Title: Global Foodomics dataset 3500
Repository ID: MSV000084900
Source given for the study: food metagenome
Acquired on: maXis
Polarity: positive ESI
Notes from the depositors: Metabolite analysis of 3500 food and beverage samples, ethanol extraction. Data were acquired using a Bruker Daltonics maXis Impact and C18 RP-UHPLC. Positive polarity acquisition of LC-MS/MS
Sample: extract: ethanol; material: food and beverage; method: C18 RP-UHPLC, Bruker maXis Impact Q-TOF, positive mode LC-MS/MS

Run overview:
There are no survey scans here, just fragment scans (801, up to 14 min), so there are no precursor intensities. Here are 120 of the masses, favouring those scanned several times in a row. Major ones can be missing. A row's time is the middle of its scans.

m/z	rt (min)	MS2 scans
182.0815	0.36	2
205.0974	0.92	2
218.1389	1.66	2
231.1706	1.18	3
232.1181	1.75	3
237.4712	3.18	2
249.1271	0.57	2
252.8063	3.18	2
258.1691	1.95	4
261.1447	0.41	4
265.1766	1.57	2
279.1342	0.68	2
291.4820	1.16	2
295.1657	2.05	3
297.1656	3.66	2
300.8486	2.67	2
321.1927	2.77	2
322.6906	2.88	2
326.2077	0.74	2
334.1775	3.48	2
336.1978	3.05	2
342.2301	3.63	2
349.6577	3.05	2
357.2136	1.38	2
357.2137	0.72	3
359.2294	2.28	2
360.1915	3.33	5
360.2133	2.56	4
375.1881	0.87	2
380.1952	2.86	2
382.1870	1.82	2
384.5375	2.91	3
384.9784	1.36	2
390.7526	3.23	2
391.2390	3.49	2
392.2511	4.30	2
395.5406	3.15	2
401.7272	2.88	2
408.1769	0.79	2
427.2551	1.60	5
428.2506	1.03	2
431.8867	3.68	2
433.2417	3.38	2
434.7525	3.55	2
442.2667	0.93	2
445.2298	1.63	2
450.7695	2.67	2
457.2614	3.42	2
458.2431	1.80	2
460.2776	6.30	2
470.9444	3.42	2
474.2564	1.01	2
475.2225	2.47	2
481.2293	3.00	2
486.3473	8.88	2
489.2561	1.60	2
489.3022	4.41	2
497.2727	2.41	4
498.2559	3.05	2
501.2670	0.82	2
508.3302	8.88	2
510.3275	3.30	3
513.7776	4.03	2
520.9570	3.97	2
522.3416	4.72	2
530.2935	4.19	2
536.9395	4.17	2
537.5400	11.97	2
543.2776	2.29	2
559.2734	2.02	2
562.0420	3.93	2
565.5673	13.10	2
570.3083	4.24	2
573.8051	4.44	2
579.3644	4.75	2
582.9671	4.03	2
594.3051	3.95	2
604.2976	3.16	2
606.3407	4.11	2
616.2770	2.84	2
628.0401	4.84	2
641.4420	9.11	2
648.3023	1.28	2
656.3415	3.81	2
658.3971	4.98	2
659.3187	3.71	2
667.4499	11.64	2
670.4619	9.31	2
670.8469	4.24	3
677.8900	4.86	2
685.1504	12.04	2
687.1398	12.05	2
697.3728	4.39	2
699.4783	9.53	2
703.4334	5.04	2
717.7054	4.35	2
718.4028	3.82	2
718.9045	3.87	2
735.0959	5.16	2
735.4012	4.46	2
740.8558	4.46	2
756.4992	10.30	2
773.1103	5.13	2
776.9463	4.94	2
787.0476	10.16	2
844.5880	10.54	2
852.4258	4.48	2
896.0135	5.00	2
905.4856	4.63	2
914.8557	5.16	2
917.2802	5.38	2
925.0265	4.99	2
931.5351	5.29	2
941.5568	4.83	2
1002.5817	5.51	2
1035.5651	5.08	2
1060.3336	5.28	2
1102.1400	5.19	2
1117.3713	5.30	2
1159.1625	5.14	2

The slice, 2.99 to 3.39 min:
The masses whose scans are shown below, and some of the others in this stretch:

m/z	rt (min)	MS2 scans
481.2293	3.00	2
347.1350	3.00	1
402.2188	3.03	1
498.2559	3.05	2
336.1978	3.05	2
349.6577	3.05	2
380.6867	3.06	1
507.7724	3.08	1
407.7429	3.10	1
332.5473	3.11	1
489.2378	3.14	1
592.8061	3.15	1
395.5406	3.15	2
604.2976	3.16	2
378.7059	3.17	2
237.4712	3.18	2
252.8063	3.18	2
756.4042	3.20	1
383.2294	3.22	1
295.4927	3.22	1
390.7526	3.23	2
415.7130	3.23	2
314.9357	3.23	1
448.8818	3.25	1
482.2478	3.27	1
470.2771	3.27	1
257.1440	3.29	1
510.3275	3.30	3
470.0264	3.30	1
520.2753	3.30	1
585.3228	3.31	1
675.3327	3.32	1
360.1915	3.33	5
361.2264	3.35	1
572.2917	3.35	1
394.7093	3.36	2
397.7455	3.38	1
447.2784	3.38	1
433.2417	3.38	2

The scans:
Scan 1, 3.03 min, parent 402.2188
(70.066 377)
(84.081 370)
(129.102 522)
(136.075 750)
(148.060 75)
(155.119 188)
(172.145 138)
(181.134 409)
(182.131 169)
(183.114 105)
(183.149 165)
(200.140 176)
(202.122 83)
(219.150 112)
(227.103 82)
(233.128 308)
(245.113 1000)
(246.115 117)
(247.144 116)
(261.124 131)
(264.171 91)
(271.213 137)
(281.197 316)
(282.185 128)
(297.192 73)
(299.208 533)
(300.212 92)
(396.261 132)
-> Low-mass fragments fit 155.119 C8H15N2O+, 84.081 C5H10N+, 70.066 C4H8N+.

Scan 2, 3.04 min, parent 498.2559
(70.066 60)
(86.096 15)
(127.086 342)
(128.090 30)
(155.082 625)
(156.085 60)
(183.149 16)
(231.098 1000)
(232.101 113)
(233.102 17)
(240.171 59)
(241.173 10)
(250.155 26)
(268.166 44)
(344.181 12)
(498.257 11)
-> Composition C22H36N5O8+; not identified further. Confidence 0.97.
Assigned peaks: 70.066: C4H8N+; 127.086: C6H11N2O+; 155.082: C7H11N2O2+; 231.098: C9H15N2O5+; 240.171: C12H22N3O2+; 268.166: C13H22N3O3+; 498.257: precursor

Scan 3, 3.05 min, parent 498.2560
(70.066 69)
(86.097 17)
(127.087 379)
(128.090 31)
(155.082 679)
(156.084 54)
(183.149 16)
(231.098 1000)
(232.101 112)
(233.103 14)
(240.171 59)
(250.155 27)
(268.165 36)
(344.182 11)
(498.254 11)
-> Composition C22H36N5O8+; not identified further. Confidence 0.97.
Assigned peaks: 70.066: C4H8N+; 127.087: C6H11N2O+; 155.082: C7H11N2O2+; 231.098: C9H15N2O5+; 240.171: C12H22N3O2+; 498.254: precursor

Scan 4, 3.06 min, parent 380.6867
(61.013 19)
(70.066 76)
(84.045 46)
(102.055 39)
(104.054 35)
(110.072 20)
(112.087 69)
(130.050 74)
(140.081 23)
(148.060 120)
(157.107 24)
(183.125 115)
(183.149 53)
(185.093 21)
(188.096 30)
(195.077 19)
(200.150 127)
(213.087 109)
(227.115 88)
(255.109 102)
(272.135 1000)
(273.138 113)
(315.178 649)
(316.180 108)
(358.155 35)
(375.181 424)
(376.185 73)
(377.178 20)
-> Low-mass fragments fit 130.050 C5H8NO3+, 70.066 C4H8N+.

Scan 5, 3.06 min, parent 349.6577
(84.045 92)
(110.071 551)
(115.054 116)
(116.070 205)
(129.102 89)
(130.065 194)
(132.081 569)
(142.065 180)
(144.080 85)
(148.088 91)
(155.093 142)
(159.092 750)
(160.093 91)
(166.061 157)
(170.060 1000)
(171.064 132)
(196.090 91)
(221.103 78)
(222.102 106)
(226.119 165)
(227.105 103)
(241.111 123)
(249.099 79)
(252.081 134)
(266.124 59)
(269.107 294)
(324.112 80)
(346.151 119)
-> Low-mass fragments fit 144.080 C10H10N+, 142.065 C10H8N+, 132.081 C9H10N+, 130.065 C9H8N+, 116.070 C5H10NO2+, 115.054 C9H7+, 84.045 C4H6NO+.

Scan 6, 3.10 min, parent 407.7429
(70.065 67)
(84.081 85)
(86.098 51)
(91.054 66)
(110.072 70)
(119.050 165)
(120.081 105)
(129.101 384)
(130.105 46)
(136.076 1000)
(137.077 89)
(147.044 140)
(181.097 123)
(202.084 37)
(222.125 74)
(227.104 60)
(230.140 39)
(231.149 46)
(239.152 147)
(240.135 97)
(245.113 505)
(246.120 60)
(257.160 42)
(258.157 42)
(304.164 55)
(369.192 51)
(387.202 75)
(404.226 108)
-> Low-mass fragments fit 91.054 C7H7+, 84.081 C5H10N+, 70.065 C4H8N+.

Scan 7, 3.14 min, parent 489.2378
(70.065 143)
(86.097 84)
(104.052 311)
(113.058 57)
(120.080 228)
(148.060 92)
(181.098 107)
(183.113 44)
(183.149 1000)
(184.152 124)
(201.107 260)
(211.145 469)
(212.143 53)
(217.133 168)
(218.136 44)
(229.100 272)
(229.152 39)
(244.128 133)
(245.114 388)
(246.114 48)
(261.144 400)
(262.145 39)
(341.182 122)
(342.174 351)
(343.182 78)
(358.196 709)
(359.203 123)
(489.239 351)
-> C21H37N4O7S+; most likely C21H36N4O7S as [M+H]+. No structure assigned. Confidence 0.96. Likely class: Polypeptides.
Ranked candidates for C21H36N4O7S [M+H]+: CSCCC(N)C(=O)N1CCCC1C(=O)NC(CC(C)C)C(=O)NC(CCC(=O)O)C(=O)O (in silico): 0.09; CCC(C)C(NC(=O)C1CCCN1C(=O)C(N)CCSC)C(=O)NC(CCC(=O)O)C(=O)O (in silico): 0.04; not listed: 0.87
Assigned peaks: 70.065: C4H8N+; 104.052: C4H10NS+; 148.060: C5H10NO4+; 181.098: C9H13N2O2+; 183.113: C9H15N2O2+; 183.149: C10H19N2O+; 201.107: C9H17N2OS+; 211.145: C11H19N2O2+; 212.143: C15H18N+; 217.133: C13H17N2O+; 245.114: C10H17N2O5+; 261.144: C11H21N2O5+; 341.182: C15H25N4O5+; 342.174: C17H28NO4S+; 489.239: precursor

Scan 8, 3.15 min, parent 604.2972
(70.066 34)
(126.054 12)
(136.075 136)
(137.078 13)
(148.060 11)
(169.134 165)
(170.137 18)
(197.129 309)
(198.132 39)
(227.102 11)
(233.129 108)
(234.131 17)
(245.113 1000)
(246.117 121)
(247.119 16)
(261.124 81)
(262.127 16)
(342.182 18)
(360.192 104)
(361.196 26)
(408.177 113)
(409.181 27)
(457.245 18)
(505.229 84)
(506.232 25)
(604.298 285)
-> C29H42N5O9+; most likely C29H41N5O9 as [M+H]+. No structure assigned. Confidence 1.00.
Ranked candidates for C29H41N5O9 [M+H]+: CC(C)C(N)C(=O)N1CCCC1C(=O)NC(Cc1ccc(O)cc1)C(=O)N1CCCC1C(=O)NC(CCC(=O)O)C(=O)O (in silico): 0.22; not listed: 0.78
Assigned peaks: 136.075: C8H10NO+; 169.134: C9H17N2O+; 197.129: C10H17N2O2+; 233.129: C13H17N2O2+; 245.113: C10H17N2O5+; 261.124: C14H17N2O3+; 360.192: C19H26N3O4+; 408.177: C19H26N3O7+; 505.229: C24H33N4O8+; 604.298: precursor

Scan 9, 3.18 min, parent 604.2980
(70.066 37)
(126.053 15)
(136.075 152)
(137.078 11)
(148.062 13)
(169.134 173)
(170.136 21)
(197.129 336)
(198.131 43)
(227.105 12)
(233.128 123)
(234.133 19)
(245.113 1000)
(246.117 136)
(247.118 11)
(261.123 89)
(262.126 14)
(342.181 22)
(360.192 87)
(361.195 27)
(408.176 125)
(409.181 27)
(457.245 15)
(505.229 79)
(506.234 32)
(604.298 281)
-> C29H42N5O9+; most likely C29H41N5O9 as [M+H]+. No structure assigned. Confidence 1.00.
Ranked candidates for C29H41N5O9 [M+H]+: CC(C)C(N)C(=O)N1CCCC1C(=O)NC(Cc1ccc(O)cc1)C(=O)N1CCCC1C(=O)NC(CCC(=O)O)C(=O)O (in silico): 0.22; not listed: 0.78
Assigned peaks: 136.075: C8H10NO+; 169.134: C9H17N2O+; 197.129: C10H17N2O2+; 233.128: C13H17N2O2+; 245.113: C10H17N2O5+; 261.123: C14H17N2O3+; 360.192: C19H26N3O4+; 408.176: C19H26N3O7+; 505.229: C24H33N4O8+; 604.298: precursor

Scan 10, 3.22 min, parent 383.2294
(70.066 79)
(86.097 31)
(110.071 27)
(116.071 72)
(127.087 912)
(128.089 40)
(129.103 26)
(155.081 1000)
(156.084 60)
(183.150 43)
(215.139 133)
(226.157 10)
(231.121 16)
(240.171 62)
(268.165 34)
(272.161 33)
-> C18H31N4O5+; most likely C18H30N4O5 as [M+H]+. No structure assigned. Confidence 1.00. Likely class: Polypeptides.
Ranked candidates for C18H30N4O5 [M+H]+: CCC(C)C(NC(=O)C1CCCN1C(=O)CN)C(=O)N1CCCC1C(=O)O: 0.18; CC(C)CC(NC(=O)C1CCCN1C(=O)CN)C(=O)N1CCCC1C(=O)O (in silico): 0.08; not listed: 0.74
Assigned peaks: 70.066: C4H8N+; 116.071: C5H10NO2+; 127.087: C6H11N2O+; 155.081: C7H11N2O2+; 183.150: C10H19N2O+; 215.139: C10H19N2O3+; 240.171: C12H22N3O2+

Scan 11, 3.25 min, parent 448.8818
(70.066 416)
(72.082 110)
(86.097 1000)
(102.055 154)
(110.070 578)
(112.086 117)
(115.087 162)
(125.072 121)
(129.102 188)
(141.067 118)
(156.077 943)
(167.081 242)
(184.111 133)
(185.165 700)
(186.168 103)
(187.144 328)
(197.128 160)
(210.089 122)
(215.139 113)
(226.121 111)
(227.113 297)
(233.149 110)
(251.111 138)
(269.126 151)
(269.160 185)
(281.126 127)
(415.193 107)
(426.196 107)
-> Low-mass fragments fit 115.087 C5H11N2O+, 112.086 C5H10N3+, 102.055 C4H8NO2+, 86.097 C5H12N+, 72.082 C4H10N+, 70.066 C4H8N+.

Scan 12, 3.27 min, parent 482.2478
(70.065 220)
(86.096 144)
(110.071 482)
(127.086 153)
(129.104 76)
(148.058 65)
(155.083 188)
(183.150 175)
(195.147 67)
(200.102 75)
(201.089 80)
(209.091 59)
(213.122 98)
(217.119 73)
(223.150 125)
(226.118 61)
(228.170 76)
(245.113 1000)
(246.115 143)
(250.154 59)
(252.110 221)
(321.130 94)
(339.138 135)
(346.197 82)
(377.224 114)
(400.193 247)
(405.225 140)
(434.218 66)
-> Low-mass fragments fit 110.071 C5H8N3+, 86.096 C5H12N+, 70.065 C4H8N+.

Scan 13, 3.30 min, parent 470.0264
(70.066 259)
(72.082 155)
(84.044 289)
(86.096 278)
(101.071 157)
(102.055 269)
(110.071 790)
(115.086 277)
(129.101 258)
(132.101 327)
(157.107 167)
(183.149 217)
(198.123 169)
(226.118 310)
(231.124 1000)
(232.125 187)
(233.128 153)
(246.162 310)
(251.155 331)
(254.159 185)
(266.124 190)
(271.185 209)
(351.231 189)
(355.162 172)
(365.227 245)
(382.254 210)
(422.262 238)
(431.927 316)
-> Low-mass fragments fit 115.086 C5H11N2O+, 110.071 C5H8N3+, 102.055 C4H8NO2+, 101.071 C4H9N2O+, 86.096 C5H12N+, 84.044 C4H6NO+, 70.066 C4H8N+.

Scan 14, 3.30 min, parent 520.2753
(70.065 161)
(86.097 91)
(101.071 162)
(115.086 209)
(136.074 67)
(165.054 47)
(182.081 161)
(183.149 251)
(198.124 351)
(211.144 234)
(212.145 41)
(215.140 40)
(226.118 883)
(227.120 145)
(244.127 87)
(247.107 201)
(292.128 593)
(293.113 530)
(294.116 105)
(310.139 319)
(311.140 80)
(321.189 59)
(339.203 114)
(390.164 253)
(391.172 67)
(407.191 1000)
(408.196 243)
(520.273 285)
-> C25H38N5O7+; most likely C25H37N5O7 as [M+H]+. No structure assigned. Confidence 1.00.
Ranked candidates for C25H37N5O7 [M+H]+: CCC(C)C(N)C(=O)N1CCCC1C(=O)NC(CCC(N)=O)C(=O)NC(Cc1ccc(O)cc1)C(=O)O (in silico): 0.12; CC(C)CC(N)C(=O)N1CCCC1C(=O)NC(CCC(N)=O)C(=O)NC(Cc1ccc(O)cc1)C(=O)O (in silico): 0.04; not listed: 0.84
Assigned peaks: 70.065: C4H8N+; 86.097: C5H12N+; 101.071: C4H9N2O+; 115.086: C5H11N2O+; 165.054: C9H9O3+; 182.081: C9H12NO3+; 183.149: C10H19N2O+; 198.124: C9H16N3O2+; 211.144: C11H19N2O2+; 215.140: C10H19N2O3+; 226.118: C10H16N3O3+; 247.107: C13H15N2O3+; 292.128: C14H18N3O4+; 293.113: C14H17N2O5+; 310.139: C14H20N3O5+; 339.203: C16H27N4O4+; 390.164: C19H24N3O6+; 407.191: C19H27N4O6+; 520.273: precursor

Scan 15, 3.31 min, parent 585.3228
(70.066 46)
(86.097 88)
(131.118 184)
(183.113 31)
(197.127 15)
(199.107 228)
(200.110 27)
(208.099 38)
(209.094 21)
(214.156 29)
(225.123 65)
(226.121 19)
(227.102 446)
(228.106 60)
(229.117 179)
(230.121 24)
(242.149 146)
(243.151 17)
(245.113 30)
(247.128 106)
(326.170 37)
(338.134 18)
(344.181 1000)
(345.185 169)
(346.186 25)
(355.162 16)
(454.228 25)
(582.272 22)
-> C26H45N6O9+; most likely C26H44N6O9 as [M+H]+. No structure assigned. Confidence 0.94.
Ranked candidates for C26H44N6O9 [M+H]+: CC(C)CC(N)C(=O)NC(CCC(N)=O)C(=O)N1CCCC1C(=O)NC(CCC(=O)O)C(=O)NC(C(=O)O)C(C)C (in silico): 0.11; CCC(C)C(N)C(=O)NC(CCC(N)=O)C(=O)N1CCCC1C(=O)NC(CCC(=O)O)C(=O)NC(C(=O)O)C(C)C (in silico): 0.07; not listed: 0.82
Assigned peaks: 70.066: C4H8N+; 86.097: C5H12N+; 131.118: C6H15N2O+; 199.107: C9H15N2O3+; 225.123: C11H17N2O3+; 227.102: C10H15N2O4+; 229.117: C10H17N2O4+; 242.149: C11H20N3O3+; 247.128: C10H19N2O5+; 344.181: C15H26N3O6+

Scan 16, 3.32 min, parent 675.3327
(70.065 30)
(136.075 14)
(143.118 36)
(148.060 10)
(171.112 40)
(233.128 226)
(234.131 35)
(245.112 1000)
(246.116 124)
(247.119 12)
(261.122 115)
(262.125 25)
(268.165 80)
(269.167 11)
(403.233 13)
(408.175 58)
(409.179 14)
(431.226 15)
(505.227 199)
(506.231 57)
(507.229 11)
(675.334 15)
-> C32H47N6O10+; most likely C32H46N6O10 as [M+H]+. No structure assigned. Confidence 0.96.
Assigned peaks: 233.128: C13H17N2O2+; 245.112: C10H17N2O5+; 261.122: C14H17N2O3+; 268.165: C13H22N3O3+; 675.334: precursor

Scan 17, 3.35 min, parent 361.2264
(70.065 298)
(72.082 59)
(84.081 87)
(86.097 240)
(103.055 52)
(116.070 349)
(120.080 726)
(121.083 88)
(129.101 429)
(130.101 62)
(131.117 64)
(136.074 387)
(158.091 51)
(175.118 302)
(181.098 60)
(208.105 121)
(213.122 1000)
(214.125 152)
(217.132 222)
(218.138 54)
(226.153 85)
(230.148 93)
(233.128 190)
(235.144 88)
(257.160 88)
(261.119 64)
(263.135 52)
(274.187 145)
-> Low-mass fragments fit 116.070 C5H10NO2+, 103.055 C8H7+, 86.097 C5H12N+, 84.081 C5H10N+, 72.082 C4H10N+, 70.065 C4H8N+.

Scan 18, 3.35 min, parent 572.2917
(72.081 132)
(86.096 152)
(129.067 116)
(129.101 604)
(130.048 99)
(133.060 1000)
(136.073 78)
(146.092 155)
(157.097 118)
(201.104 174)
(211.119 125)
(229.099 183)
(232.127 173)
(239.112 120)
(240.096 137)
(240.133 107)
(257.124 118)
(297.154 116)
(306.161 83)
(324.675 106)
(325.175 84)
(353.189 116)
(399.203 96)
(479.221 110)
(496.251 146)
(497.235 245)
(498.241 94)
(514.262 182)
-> Low-mass fragments fit 146.092 C5H12N3O2+, 86.096 C5H12N+, 72.081 C4H10N+.

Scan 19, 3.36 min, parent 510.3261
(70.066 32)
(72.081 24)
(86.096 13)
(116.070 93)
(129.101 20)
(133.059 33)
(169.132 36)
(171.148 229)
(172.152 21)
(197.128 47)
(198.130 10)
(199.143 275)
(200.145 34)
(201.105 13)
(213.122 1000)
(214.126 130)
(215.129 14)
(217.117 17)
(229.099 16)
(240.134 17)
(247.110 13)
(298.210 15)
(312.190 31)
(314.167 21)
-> Likely CC(C)C(N)C(=O)NC(C(=O)NC(C(=O)N1CCCC1C(=O)N1CCCC1C(=O)O)C(C)C)C(C)C or a close isomer (C25H43N5O6, [M+H]+). Confidence 0.77.
Assigned peaks: 116.070: C5H10NO2+; 171.148: C9H19N2O+; 197.128: C10H17N2O2+; 199.143: C10H19N2O2+; 213.122: C10H17N2O3+

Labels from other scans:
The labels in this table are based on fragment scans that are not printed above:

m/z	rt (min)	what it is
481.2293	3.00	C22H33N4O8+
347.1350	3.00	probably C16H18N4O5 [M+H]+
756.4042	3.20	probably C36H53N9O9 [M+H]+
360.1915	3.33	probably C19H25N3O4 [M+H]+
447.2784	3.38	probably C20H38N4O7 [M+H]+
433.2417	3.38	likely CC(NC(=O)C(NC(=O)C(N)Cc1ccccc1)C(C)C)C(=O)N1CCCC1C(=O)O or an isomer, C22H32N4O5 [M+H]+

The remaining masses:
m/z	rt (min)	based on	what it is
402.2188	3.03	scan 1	no label
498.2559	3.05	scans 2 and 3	C22H36N5O8+
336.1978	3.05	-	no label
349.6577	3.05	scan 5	no label
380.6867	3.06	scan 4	no label
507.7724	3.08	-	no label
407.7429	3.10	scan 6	no label
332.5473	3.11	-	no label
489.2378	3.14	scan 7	probably C21H36N4O7S [M+H]+
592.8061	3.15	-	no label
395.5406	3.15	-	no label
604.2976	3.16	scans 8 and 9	probably C29H41N5O9 [M+H]+
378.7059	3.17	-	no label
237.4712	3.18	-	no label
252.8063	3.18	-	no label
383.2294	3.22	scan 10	probably C18H30N4O5 [M+H]+
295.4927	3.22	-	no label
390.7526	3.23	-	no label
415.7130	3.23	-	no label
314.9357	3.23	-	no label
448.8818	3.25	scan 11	no label
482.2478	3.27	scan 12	no label
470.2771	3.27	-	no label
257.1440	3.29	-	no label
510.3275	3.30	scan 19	likely CC(C)C(N)C(=O)NC(C(=O)NC(C(=O)N1CCCC1C(=O)N1CCCC1C(=O)O)C(C)C)C(C)C or an isomer, C25H43N5O6 [M+H]+
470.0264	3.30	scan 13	no label
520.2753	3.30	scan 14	probably C25H37N5O7 [M+H]+
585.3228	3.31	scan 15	probably C26H44N6O9 [M+H]+
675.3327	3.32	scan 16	probably C32H46N6O10 [M+H]+
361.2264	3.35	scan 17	no label
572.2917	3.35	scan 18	no label
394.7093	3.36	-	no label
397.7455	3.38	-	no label